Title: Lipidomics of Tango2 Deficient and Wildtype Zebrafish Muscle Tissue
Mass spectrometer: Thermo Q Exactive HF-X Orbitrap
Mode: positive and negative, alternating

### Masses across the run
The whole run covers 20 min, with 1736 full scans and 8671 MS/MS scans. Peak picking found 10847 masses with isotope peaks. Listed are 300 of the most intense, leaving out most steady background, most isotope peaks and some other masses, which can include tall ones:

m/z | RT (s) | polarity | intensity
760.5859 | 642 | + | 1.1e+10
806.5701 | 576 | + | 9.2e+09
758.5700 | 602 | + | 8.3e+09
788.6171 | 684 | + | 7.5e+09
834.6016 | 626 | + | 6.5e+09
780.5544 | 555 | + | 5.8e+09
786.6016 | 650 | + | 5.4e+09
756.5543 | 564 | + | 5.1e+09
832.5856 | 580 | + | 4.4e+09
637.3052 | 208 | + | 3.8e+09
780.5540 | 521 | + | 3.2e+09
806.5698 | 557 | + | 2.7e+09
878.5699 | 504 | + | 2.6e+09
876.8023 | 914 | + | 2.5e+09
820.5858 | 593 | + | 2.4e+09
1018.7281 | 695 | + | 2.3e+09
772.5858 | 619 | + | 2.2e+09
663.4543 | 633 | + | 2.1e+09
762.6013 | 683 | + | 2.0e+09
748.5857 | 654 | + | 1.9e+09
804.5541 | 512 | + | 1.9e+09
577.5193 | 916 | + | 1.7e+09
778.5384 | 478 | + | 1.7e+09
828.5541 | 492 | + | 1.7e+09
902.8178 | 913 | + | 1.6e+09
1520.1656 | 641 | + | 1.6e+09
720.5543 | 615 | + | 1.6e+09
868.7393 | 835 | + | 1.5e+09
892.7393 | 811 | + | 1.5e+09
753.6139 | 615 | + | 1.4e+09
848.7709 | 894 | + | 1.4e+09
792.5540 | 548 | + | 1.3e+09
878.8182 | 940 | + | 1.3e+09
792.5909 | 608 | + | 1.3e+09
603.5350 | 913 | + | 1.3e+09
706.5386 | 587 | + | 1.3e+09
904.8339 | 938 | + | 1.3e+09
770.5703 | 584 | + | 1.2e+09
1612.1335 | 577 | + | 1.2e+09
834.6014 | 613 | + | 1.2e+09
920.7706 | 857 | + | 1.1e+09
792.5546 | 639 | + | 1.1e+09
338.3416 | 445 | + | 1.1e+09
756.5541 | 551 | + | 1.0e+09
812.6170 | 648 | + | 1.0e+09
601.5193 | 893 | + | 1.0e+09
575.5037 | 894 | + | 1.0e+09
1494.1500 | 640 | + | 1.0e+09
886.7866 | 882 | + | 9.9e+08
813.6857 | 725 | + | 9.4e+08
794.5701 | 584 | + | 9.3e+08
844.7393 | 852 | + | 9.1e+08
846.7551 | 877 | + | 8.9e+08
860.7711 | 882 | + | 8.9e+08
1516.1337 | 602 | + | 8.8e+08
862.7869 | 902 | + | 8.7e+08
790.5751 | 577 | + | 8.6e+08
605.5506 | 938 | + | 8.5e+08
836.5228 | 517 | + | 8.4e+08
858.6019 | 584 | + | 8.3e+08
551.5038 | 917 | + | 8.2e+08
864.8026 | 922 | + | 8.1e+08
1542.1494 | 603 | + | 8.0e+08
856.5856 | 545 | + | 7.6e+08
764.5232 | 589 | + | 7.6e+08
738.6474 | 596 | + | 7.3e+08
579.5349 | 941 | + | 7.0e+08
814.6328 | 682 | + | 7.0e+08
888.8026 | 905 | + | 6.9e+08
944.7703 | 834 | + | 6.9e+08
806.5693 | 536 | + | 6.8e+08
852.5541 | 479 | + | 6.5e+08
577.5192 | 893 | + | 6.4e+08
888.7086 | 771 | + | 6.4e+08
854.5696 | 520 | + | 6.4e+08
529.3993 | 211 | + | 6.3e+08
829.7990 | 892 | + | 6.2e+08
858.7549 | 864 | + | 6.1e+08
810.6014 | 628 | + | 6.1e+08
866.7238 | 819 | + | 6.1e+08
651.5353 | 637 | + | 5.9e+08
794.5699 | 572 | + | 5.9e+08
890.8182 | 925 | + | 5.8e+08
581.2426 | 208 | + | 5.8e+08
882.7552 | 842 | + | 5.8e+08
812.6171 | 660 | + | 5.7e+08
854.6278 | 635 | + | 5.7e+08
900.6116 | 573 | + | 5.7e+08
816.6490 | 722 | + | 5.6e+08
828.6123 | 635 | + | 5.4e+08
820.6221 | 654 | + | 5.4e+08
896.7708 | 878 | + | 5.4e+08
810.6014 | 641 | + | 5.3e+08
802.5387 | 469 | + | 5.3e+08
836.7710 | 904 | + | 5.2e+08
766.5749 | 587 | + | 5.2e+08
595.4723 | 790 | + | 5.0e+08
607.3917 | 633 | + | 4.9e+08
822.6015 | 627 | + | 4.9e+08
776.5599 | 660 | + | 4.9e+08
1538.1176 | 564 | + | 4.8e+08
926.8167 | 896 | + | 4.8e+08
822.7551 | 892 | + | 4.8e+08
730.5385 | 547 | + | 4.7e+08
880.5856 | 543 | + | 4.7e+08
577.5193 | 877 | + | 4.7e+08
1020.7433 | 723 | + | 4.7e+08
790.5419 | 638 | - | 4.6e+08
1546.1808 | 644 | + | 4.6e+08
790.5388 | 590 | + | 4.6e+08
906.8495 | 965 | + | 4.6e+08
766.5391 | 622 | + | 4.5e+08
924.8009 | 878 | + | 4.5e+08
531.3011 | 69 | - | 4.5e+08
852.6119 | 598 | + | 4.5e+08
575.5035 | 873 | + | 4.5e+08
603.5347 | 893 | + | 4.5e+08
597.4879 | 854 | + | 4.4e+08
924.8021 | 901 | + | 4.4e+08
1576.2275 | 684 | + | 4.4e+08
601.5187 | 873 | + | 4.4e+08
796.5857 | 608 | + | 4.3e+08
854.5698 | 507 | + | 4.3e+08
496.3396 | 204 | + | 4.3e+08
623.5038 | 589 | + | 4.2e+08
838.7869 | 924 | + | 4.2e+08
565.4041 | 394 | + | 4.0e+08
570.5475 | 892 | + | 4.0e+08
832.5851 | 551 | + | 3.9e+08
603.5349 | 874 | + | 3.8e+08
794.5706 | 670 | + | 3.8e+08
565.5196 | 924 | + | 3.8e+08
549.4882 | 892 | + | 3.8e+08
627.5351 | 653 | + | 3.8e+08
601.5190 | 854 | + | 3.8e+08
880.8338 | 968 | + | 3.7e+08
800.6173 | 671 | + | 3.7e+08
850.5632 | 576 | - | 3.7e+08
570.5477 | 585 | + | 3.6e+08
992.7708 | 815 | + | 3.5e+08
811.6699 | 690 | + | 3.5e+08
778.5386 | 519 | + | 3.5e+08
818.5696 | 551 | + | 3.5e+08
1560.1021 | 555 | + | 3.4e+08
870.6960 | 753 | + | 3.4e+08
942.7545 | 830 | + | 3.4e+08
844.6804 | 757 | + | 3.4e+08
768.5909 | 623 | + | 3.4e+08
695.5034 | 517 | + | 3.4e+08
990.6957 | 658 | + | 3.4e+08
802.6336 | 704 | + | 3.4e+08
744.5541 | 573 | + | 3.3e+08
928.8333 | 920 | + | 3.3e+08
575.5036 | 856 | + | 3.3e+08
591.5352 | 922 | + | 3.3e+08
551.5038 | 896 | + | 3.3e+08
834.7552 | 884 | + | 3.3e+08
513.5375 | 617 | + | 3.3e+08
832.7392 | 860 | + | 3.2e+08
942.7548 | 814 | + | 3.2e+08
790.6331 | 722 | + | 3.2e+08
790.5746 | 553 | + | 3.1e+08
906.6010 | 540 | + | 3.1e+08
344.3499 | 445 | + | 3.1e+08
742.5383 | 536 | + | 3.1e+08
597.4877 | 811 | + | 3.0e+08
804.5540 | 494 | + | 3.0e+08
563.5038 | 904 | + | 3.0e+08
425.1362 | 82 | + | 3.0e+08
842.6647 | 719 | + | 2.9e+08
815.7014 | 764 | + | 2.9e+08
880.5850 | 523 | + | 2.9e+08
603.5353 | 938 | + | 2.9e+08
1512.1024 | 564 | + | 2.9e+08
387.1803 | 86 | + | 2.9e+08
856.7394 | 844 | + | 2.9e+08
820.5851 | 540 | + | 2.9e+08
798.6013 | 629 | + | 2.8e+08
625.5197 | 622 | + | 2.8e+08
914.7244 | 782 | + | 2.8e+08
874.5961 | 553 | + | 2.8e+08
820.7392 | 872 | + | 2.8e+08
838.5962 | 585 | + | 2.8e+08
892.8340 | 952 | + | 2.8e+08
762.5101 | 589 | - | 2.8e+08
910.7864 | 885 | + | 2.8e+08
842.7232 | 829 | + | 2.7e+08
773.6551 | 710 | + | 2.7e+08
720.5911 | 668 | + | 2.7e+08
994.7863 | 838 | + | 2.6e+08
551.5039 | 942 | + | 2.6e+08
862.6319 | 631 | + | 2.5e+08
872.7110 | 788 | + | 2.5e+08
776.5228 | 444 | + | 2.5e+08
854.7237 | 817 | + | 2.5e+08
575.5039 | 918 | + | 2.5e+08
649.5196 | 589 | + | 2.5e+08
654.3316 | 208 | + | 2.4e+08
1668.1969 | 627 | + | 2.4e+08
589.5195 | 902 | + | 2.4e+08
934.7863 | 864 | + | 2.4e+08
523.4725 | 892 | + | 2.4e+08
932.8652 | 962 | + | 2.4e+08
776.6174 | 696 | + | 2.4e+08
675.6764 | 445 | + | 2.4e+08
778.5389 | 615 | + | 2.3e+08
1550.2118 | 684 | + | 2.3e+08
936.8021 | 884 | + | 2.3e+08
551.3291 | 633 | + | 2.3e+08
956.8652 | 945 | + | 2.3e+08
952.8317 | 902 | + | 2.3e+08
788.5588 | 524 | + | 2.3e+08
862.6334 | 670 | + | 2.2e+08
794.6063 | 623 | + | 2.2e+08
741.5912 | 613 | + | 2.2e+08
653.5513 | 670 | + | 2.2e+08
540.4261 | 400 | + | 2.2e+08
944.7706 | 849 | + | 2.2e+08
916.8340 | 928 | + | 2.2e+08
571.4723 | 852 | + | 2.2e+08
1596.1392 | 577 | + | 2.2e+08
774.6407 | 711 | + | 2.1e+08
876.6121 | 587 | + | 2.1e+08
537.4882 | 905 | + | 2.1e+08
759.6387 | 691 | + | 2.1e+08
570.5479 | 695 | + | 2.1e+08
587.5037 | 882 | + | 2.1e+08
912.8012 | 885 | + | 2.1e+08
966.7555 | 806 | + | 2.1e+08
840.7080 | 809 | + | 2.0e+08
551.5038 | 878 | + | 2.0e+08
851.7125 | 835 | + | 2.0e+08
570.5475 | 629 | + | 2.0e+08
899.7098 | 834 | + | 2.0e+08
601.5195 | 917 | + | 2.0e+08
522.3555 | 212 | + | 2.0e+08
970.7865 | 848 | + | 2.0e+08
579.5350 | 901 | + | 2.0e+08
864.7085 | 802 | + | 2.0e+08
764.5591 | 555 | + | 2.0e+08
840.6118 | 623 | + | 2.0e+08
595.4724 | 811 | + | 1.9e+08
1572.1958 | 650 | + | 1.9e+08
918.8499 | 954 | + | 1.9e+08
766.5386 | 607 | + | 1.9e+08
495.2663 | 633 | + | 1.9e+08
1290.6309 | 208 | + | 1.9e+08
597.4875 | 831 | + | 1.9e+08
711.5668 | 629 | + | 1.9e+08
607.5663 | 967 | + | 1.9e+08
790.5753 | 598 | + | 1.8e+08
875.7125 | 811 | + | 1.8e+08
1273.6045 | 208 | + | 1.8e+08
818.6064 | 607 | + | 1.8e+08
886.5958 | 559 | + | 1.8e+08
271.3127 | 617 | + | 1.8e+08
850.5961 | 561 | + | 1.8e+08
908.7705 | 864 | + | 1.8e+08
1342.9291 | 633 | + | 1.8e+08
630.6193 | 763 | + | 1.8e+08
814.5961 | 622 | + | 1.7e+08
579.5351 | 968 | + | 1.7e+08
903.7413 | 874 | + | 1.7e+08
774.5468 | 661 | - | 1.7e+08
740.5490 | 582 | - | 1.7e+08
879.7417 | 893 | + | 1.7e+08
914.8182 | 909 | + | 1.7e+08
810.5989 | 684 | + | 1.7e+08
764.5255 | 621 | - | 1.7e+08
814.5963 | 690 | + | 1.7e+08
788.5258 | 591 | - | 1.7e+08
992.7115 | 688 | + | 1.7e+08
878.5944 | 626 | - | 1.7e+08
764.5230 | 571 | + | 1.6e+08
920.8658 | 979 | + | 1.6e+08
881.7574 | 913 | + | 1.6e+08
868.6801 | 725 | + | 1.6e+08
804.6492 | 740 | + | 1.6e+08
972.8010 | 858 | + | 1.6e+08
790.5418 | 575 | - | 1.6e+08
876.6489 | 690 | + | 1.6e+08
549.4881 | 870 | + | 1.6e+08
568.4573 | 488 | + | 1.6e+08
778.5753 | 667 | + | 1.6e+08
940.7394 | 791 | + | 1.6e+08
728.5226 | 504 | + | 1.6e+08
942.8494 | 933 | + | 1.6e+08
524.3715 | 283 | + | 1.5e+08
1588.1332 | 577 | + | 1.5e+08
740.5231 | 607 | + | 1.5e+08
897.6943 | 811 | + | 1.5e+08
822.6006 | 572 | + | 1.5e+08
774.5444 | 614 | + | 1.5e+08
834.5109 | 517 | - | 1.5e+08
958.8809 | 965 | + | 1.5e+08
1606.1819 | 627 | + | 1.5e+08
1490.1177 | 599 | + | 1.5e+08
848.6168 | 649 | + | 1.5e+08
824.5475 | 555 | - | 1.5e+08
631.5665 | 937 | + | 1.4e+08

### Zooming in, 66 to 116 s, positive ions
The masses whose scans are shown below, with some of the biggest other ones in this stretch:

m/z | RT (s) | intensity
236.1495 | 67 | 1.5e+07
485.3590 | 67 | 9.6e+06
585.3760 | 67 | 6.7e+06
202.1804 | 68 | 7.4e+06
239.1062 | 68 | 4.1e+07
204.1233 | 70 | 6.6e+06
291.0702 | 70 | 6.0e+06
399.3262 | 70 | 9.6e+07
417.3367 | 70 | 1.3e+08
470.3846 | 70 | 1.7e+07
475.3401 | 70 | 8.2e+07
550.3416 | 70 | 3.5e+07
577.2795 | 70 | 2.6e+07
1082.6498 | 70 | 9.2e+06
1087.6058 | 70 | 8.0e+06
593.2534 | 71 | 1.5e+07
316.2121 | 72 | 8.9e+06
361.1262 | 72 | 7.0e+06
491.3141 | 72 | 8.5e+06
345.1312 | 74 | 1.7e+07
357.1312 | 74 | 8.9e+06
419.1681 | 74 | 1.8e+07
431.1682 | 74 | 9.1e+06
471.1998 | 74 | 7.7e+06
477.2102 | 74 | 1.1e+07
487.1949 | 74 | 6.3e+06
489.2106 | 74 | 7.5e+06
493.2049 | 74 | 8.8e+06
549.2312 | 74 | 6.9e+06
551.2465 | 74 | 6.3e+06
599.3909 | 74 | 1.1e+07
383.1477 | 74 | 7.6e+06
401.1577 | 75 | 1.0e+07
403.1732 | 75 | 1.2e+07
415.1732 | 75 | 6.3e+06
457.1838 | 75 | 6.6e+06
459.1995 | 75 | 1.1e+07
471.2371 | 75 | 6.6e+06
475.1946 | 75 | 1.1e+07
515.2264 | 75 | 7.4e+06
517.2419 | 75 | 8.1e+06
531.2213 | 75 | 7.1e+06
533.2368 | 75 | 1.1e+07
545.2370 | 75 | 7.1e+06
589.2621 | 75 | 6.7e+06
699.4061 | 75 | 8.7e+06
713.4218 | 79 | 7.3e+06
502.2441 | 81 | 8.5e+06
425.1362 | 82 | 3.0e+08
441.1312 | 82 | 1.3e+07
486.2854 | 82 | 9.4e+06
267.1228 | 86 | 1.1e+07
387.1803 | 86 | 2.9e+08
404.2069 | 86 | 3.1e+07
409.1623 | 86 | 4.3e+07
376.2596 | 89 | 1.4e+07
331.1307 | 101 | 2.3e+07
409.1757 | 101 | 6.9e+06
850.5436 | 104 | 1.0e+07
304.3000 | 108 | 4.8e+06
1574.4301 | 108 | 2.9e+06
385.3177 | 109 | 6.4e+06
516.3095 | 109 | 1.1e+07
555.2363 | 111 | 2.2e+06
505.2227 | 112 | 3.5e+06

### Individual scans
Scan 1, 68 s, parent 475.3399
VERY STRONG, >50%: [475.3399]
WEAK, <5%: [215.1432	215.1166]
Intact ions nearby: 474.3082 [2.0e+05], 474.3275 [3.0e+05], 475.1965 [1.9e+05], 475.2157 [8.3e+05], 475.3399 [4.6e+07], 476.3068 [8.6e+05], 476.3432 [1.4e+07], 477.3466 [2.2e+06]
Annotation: [M+Na]+ of C27H48O5; probably Latimerol, CC(CCCC(CO)CO)C1CCC2C3C(O)CC4CC(O)CCC4(C)C3CC(O)C12C or a near isomer. Class: Steroids and steroid derivatives. Another ion of the same compound would help confirm this.
Peaks:
215.1432 C15H19O+
475.3399 C27H48NaO5+ precursor

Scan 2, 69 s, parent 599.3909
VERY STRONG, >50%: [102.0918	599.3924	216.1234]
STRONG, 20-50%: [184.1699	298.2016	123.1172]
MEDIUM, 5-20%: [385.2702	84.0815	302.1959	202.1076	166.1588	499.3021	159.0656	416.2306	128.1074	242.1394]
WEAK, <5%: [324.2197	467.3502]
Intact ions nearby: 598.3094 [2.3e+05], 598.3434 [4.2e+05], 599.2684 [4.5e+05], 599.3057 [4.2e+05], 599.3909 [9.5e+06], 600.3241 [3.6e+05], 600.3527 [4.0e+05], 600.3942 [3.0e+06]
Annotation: By mass alone: 128.1074 C7H14NO+, 123.1172 C9H15+, 102.0918 C5H12NO+, 84.0815 C5H10N+. Ranked ion formulas (unconfirmed): C31H55N2O9+, score 0.35. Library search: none.

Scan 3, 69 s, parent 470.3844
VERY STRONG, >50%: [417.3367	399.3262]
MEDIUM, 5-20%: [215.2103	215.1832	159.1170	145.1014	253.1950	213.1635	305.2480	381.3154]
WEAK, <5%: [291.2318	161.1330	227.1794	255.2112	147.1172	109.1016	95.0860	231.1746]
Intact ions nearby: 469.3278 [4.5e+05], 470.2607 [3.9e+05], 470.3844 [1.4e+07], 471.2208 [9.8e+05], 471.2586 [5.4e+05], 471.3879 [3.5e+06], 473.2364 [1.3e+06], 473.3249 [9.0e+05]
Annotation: Appears at about the same time as scan 1, and together they fit one molecule, C27H48O5, as [M+Na]+ there and [M+NH4]+ here. Latimerol, CC(CCCC(CO)CO)C1CCC2C3C(O)CC4CC(O)CCC4(C)C3CC(O)C12C or a close isomer (C27H48O5, [M+NH4]+). Class: Steroids and steroid derivatives.
Chance of each structure for C27H48O5 [M+NH4]+:
Latimerol, CC(CCCC(CO)CO)C1CCC2C3C(O)CC4CC(O)CCC4(C)C3CC(O)C12C, p=14%
other, p=86%
Peaks:
109.1016 C8H13+
145.1014 C11H13+
147.1172 C11H15+
159.1170 C12H15+
161.1330 C12H17+
227.1794 C17H23+
253.1950 C19H25+
255.2112 C19H27+
381.3154 C27H41O+
399.3262 C27H43O2+
417.3367 C27H45O3+ loss of 2 H2O + NH3

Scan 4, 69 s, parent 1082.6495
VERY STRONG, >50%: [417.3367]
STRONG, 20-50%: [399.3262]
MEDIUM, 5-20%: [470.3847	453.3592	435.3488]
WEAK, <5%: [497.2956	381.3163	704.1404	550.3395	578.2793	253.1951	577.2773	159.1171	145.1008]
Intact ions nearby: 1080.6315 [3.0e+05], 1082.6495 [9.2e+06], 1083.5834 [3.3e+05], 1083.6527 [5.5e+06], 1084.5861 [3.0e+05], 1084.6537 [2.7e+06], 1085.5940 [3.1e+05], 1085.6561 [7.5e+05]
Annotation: [2M+NH4]+ of C27H48O8S; probably 5b-Cyprinol sulfate, CC(CCCC(CO)COS(=O)(=O)O)C1CCC2C3C(O)CC4CC(O)CCC4(C)C3CC(O)C12C or a near isomer. Another ion of the same compound would help confirm this.
Peaks:
399.3262 C27H43O2+
417.3367 C27H45O3+
435.3488 C27H47O4+

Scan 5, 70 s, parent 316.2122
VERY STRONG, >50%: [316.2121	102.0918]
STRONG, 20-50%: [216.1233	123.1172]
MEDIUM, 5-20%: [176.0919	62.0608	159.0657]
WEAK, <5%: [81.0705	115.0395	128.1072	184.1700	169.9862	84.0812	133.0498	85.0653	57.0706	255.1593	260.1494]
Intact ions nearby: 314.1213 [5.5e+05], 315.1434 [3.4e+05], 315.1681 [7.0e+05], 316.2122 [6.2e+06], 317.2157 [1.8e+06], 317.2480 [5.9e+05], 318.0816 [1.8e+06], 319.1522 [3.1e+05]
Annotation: Tentatively COC(=O)CCC(=O)OCCN1C(C)(C)CC(O)CC1(C)C (C16H29NO5, [M+H]+). Class: Fatty Acyls.
Chance of each structure for C16H29NO5 [M+H]+:
COC(=O)CCC(=O)OCCN1C(C)(C)CC(O)CC1(C)C, p=61%
C=C(CC(=O)OC)OOCCN1C(C)(C)CC(O)CC1(C)C, p=7%
COC(=O)CCC(=O)OCCN1C(C)(C)CCC(O)C1(C)C, p=5%
other, p=27%
Peaks:
62.0608 C2H8NO+
81.0705 C6H9+
102.0918 C5H12NO+
115.0395 C5H7O3+
123.1172 C9H15+ loss of C7H15NO5
128.1072 C7H14NO+ loss of C9H16O4
159.0657 C7H11O4+ loss of C9H19NO
176.0919 C7H14NO4+ loss of C9H16O
216.1233 C10H18NO4+ loss of C6H12O
316.2121 C16H30NO5+ precursor

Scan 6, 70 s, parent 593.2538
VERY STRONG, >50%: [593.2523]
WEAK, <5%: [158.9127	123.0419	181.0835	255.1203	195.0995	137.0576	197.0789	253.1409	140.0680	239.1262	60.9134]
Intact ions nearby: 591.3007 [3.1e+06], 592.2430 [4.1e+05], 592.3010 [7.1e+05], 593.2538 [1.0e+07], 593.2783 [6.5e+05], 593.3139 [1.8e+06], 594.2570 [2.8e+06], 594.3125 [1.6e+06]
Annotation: Tentative composition C27H47KNaO8S+. Another ion of the same compound would help confirm this.
Peaks:
123.0419 C5H8NaO2+
137.0576 C6H10NaO2+
181.0835 C8H14NaO3+
195.0995 C9H16NaO3+
197.0789 C8H14NaO4+
239.1262 C11H20NaO4+
253.1409 C12H22NaO4+
593.2523 C27H47KNaO8S+ precursor

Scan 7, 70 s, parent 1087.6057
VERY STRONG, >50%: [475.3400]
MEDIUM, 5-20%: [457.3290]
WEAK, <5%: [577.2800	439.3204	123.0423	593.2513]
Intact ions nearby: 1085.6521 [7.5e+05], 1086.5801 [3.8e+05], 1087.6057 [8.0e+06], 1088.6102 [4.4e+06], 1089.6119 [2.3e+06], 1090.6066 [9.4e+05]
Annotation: Appears at about the same time as scan 4, and together they fit one molecule, C27H48O8S, as [2M+NH4]+ there and [2M+Na]+ here. [2M+Na]+ of C27H48O8S; probably 5b-Cyprinol sulfate, CC(CCCC(CO)COS(=O)(=O)O)C1CCC2C3C(O)CC4CC(O)CCC4(C)C3CC(O)C12C or a near isomer. Class: Steroids and steroid derivatives. Another ion of the same compound would help confirm this.
Peaks:
457.3290 C27H46NaO4+

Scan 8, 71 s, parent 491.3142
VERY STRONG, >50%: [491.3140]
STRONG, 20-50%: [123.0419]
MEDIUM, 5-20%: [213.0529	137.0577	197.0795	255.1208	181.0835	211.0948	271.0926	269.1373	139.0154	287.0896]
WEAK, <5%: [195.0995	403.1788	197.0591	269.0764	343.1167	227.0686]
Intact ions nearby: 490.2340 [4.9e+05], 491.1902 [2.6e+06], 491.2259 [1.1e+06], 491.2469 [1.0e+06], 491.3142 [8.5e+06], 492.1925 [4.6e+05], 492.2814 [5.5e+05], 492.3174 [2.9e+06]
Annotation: Ion formula C27H48KO5+; adduct and structure open. Another ion of the same compound would help confirm this.

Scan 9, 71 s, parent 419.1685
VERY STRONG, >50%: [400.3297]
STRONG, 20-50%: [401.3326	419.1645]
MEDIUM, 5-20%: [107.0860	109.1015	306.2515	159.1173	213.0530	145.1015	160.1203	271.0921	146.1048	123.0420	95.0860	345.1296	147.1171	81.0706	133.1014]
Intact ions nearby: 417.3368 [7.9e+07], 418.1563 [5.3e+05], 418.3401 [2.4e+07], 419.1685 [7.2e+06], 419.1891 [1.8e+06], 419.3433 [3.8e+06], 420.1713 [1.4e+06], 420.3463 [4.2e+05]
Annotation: Tentative composition C20H28NaO8+. Another ion of the same compound would help confirm this.

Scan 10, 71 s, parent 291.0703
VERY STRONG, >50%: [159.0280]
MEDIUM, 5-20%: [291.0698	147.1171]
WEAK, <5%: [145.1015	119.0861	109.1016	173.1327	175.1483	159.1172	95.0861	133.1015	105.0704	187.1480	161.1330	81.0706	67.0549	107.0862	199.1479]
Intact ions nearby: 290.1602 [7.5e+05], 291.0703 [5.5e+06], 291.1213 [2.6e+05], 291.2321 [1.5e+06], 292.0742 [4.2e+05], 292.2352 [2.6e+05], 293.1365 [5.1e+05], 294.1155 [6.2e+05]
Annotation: Likely Inosine, O=c1nc[nH]c2c1ncn2C1OC(CO)C(O)C1O (C10H12N4O5, [M+Na]+).
Chance of each structure for C10H12N4O5 [M+Na]+:
Inosine, O=c1nc[nH]c2c1ncn2C1OC(CO)C(O)C1O, p=87%
other, p=13%
Peaks:
159.0280 C5H4N4NaO+ loss of C5H8O4
291.0698 C10H12N4NaO5+ precursor

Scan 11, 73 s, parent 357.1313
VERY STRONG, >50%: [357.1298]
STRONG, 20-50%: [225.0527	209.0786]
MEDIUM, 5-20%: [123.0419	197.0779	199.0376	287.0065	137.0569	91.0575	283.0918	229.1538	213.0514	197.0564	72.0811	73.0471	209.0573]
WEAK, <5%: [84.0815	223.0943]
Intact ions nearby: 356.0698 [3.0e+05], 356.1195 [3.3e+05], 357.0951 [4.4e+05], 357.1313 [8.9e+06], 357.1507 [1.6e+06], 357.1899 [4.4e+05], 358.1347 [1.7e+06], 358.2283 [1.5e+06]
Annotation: By mass alone: 84.0815 C5H10N+, 72.0811 C4H10N+. Formula: undetermined. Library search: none.

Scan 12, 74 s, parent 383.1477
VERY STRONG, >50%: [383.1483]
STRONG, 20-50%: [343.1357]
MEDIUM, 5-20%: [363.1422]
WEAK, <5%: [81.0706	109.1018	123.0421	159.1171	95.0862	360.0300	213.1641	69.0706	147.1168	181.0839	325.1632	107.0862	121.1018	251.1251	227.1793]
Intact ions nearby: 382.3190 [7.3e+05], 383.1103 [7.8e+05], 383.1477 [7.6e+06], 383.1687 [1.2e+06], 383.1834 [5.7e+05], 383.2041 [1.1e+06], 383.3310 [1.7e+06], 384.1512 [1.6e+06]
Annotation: Tentative composition C20H24NaO6+. Another ion of the same compound would help confirm this.

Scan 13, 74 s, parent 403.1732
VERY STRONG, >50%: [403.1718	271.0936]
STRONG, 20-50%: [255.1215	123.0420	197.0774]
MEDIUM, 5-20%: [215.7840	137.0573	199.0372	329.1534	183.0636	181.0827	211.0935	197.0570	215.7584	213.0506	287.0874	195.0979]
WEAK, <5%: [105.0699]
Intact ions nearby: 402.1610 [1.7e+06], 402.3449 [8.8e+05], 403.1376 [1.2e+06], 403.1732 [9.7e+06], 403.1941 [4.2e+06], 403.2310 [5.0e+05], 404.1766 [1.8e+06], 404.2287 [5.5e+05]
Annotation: By mass alone: 105.0699 C8H9+. Formula: undetermined. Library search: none.

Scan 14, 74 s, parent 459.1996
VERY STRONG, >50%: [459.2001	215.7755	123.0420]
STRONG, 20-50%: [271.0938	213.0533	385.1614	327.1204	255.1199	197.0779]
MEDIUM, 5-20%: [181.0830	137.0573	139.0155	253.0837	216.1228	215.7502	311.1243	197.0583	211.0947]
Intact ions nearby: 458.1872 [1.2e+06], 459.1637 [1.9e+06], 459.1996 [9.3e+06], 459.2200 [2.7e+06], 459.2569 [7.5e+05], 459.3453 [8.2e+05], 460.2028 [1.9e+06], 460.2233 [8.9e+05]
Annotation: Formula: undetermined. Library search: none.

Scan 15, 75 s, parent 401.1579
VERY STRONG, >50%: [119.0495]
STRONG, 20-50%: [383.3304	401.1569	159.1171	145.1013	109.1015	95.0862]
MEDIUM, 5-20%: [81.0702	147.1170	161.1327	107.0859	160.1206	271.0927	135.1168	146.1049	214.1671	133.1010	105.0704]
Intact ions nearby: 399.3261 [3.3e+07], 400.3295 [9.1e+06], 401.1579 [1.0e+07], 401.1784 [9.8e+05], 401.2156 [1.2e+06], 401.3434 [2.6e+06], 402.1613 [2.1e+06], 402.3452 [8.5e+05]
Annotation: Tentative composition C20H26NaO7+. A better scan would help confirm this.
Peaks:
81.0702 C6H9+
95.0862 C7H11+
105.0704 C8H9+
107.0859 C8H11+
109.1015 C8H13+
119.0495 C8H7O+
133.1010 C10H13+
135.1168 C10H15+
145.1013 C11H13+
147.1170 C11H15+
159.1171 C12H15+
161.1327 C12H17+
401.1569 C20H26NaO7+ precursor

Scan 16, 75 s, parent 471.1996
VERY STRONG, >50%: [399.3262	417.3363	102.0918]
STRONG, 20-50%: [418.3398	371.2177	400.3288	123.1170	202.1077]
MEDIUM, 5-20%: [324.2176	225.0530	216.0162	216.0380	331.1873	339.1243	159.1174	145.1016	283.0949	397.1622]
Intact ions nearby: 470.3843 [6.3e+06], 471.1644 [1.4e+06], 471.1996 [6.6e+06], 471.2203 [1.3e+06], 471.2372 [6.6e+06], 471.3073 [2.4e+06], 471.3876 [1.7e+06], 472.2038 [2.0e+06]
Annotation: By mass alone: 159.1174 C12H15+, 145.1016 C11H13+, 123.1170 C9H15+, 102.0918 C5H12NO+. Formula: undetermined. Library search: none. The spectrum may be mixed.

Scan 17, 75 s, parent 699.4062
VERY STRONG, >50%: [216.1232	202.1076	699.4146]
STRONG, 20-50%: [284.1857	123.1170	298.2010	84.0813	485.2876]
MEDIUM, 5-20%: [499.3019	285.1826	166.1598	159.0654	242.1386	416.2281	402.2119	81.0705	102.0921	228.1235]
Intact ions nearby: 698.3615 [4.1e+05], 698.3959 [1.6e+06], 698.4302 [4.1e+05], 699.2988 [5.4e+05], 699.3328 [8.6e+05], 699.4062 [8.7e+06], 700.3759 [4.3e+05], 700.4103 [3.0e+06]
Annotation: By mass alone: 166.1598 C11H20N+, 123.1170 C9H15+, 102.0921 C5H12NO+, 84.0813 C5H10N+, 81.0705 C6H9+. Commonly read as 84.0813 (lysine or pipecolate immonium), though other structures fit. Formula: undetermined. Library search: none.

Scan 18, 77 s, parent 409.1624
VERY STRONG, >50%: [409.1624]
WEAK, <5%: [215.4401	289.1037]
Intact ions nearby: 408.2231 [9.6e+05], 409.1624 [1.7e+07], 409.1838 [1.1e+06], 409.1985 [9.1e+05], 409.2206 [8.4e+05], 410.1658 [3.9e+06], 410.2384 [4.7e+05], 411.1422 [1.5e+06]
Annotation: Ion formula C22H26NaO6+; adduct and structure open. Another ion of the same compound would help confirm this.

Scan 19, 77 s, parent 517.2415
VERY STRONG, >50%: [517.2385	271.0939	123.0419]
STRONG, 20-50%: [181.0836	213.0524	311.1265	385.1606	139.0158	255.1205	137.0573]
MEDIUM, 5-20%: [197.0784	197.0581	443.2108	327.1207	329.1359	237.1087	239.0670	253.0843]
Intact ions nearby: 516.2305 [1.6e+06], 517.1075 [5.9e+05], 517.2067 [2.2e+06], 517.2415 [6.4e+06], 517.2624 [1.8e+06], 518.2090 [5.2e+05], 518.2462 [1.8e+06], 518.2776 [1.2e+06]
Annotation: Formula: undetermined. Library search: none.

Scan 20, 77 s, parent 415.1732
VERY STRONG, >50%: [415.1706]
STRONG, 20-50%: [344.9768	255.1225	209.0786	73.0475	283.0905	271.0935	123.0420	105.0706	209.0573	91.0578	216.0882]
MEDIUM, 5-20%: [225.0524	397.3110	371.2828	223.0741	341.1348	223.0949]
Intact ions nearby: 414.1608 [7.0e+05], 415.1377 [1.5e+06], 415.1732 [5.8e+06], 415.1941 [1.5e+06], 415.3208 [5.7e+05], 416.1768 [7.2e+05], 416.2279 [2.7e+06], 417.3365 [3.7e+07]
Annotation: By mass alone: 105.0706 C8H9+. Formula: undetermined. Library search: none.

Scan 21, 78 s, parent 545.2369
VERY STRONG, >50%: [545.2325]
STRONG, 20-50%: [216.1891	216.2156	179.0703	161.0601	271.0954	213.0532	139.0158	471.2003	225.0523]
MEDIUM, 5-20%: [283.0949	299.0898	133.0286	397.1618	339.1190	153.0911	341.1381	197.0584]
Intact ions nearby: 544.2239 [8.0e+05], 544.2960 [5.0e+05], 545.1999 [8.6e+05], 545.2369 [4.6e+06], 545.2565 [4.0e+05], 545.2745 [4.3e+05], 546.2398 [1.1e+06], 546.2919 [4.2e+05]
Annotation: Formula: undetermined. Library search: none.

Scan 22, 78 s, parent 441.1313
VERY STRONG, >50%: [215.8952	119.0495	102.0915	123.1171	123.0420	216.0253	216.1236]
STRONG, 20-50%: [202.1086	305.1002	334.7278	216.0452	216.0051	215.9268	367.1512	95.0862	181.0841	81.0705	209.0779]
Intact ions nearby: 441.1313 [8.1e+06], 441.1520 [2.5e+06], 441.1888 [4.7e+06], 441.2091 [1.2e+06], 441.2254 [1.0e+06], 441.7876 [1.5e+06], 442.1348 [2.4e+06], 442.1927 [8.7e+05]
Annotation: By mass alone: 123.1171 C9H15+, 95.0862 C7H11+, 81.0705 C6H9+. Formula: undetermined. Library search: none. The spectrum may be mixed.

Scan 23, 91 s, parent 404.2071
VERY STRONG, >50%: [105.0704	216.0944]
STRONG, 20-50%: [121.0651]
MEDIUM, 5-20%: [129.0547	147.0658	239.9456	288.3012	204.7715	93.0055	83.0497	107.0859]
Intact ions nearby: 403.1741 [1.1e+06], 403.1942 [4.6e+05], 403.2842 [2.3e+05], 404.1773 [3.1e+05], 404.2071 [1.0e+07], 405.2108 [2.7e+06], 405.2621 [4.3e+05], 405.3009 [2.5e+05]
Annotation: This mass peaks at the same time as that of scan 18, and together they fit one molecule, C22H26O6, as [M+Na]+ there and [M+NH4]+ here. That would make the ion C22H30NO6+.
Peaks:
83.0497 C5H7O+
105.0704 C8H9+
107.0859 C8H11+
121.0651 C8H9O+
129.0547 C6H9O3+
147.0658 C6H11O4+
216.0944 C17H12+•

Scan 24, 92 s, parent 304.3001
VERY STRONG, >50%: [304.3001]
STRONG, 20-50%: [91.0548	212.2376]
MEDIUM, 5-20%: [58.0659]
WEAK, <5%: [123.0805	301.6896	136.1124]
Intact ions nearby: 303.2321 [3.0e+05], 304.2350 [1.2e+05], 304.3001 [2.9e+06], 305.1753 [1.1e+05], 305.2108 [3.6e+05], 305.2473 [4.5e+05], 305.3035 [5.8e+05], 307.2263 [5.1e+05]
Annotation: Benzododecinium, CCCCCCCCCCCC[N+](C)(C)Cc1ccccc1 or a close isomer (C21H38N, [M]+). Class: Benzene and substituted derivatives.
Peaks:
58.0659 C3H8N+
91.0548 C7H7+
212.2376 C14H30N+ loss of C7H8
304.3001 C21H38N+ precursor

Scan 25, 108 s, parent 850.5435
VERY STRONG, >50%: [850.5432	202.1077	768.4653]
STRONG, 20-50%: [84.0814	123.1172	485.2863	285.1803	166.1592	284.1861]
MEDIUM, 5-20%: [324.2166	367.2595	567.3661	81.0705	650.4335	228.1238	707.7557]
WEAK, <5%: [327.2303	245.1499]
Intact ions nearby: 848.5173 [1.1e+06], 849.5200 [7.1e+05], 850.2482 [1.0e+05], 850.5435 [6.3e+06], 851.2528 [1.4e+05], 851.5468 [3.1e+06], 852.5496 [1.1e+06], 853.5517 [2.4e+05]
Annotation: By mass alone: 166.1592 C11H20N+, 123.1172 C9H15+, 84.0814 C5H10N+, 81.0705 C6H9+. Commonly read as 84.0814 (lysine or pipecolate immonium), though other structures fit. Formula: undetermined. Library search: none.

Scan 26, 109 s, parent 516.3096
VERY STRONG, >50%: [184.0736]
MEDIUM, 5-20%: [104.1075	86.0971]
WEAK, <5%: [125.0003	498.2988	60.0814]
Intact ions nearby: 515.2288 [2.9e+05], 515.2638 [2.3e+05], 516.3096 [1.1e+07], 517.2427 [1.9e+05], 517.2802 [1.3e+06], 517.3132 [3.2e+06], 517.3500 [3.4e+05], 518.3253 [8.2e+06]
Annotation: lysophosphatidylcholine; LPC 18:4; C26H46NO7P; [M+H]+. Double-bond position and branching are not determined.
Peaks:
86.0971 C5H12N+
104.1075 C5H14NO+
184.0736 C5H15NO4P+

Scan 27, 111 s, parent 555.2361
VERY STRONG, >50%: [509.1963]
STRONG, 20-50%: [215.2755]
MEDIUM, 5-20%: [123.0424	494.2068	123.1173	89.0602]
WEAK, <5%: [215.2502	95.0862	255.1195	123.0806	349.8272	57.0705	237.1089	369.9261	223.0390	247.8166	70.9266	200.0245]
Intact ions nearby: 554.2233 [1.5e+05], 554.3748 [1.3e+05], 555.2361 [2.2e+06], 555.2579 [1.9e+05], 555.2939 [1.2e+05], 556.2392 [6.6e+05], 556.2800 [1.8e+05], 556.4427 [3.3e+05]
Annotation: Losses from the precursor: C2H6O to 509.1963. By mass alone: 123.1173 C9H15+, 89.0602 C4H9O2+. Formula: undetermined. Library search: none.

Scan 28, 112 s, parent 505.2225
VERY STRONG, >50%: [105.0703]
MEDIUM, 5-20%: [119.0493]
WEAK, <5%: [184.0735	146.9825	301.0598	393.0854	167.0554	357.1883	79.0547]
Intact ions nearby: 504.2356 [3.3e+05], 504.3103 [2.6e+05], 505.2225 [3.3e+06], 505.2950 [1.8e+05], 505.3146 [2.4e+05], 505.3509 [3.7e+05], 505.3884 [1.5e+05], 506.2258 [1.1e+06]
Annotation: By mass alone: 105.0703 C8H9+. Ranked ion formulas (unconfirmed): C22H37N2O9S+, score 0.41. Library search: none.

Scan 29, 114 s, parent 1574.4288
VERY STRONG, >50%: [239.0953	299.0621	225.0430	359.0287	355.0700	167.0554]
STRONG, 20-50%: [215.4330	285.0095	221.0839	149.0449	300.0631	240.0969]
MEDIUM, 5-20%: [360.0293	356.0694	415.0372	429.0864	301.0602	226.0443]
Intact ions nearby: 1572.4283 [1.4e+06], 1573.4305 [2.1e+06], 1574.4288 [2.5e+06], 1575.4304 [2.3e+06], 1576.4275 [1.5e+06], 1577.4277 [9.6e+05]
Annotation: Reads as siloxane background ion.

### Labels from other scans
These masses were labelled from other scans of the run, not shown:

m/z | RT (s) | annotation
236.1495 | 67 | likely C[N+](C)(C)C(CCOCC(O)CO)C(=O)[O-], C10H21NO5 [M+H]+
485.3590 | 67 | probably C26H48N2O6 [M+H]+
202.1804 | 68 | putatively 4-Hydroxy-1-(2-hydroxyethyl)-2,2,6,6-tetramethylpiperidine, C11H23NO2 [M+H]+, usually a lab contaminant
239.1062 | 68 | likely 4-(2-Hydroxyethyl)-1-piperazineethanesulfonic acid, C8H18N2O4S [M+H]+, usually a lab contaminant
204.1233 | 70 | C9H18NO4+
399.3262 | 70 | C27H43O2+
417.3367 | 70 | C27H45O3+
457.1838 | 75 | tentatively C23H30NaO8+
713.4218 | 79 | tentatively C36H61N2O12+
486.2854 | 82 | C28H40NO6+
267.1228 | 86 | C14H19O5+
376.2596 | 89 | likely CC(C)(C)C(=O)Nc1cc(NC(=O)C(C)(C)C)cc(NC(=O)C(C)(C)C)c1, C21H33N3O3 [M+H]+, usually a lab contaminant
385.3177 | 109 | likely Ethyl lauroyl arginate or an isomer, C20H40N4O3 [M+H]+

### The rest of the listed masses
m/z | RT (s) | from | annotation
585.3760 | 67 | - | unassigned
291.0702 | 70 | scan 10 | likely Inosine, C10H12N4O5 [M+Na]+
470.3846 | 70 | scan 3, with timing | probably [M+NH4]+ of the molecule that gives 475.3401 (likely Latimerol or an isomer)
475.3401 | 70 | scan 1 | likely Latimerol or an isomer, C27H48O5 [M+Na]+
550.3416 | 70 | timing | probably [M+NH4]+ of the molecule that gives 1082.6498 (likely 5b-Cyprinol sulfate or an isomer)
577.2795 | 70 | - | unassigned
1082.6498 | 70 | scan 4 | likely 5b-Cyprinol sulfate or an isomer, C27H48O8S [2M+NH4]+
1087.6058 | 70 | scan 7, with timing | probably [2M+Na]+ of the molecule that gives 1082.6498 (likely 5b-Cyprinol sulfate or an isomer)
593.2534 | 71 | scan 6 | tentatively C27H47KNaO8S+
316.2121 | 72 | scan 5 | tentatively COC(=O)CCC(=O)OCCN1C(C)(C)CC(O)CC1(C)C, C16H29NO5 [M+H]+, usually a lab contaminant
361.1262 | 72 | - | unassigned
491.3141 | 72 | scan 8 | probably C27H48KO5+
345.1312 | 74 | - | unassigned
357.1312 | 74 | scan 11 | unassigned
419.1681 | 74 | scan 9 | tentatively C20H28NaO8+
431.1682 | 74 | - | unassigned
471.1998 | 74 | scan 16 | unassigned
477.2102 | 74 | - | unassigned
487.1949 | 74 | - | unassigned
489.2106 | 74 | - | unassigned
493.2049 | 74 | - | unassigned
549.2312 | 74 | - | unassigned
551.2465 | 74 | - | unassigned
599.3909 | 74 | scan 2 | unassigned
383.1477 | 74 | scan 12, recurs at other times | tentatively C20H24NaO6+ (perhaps background, or a peak's tail)
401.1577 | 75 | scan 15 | tentatively C20H26NaO7+
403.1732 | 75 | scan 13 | unassigned
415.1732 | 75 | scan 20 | unassigned
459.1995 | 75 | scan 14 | unassigned
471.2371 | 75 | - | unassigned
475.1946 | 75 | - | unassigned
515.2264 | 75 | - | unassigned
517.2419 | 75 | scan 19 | unassigned
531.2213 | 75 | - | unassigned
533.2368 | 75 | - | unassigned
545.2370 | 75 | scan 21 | unassigned
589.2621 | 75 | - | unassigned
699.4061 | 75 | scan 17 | unassigned
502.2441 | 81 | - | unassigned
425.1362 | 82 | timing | probably [M+K]+ of the molecule that gives 409.1623 (C22H26O6)
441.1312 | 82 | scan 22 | unassigned
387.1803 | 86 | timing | probably [M+H]+ of the molecule that gives 409.1623 (C22H26O6)
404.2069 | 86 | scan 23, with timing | probably [M+NH4]+ of the molecule that gives 409.1623 (C22H26O6)
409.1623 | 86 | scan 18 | probably C22H26NaO6+, which with 387.1803, 404.2069 and 425.1362 fits [M+Na]+ of C22H26O6
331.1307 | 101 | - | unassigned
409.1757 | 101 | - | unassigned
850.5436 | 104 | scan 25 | unassigned
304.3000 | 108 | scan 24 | Benzododecinium or an isomer, C21H38N [M]+, usually a lab contaminant
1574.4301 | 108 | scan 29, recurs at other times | probably a siloxane background ion (perhaps background, or a peak's tail)
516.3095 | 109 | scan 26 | LPC 18:4, C26H46NO7P [M+H]+
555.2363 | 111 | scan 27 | unassigned
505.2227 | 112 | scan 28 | unassigned

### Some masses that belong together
- At 70 s, 2 masses probably come from one molecule, likely Latimerol or an isomer (C27H48O5): 475.3401 [M+Na]+ and 470.3846 [M+NH4]+.
- At 70 s, 3 masses probably come from one molecule, likely 5b-Cyprinol sulfate or an isomer (C27H48O8S): 1082.6498 [2M+NH4]+, 550.3416 [M+NH4]+ and 1087.6058 [2M+Na]+.
- At 86 s, 4 masses probably come from one molecule, C22H26O6: 409.1623 [M+Na]+, 387.1803 [M+H]+, 404.2069 [M+NH4]+ and 425.1362 [M+K]+.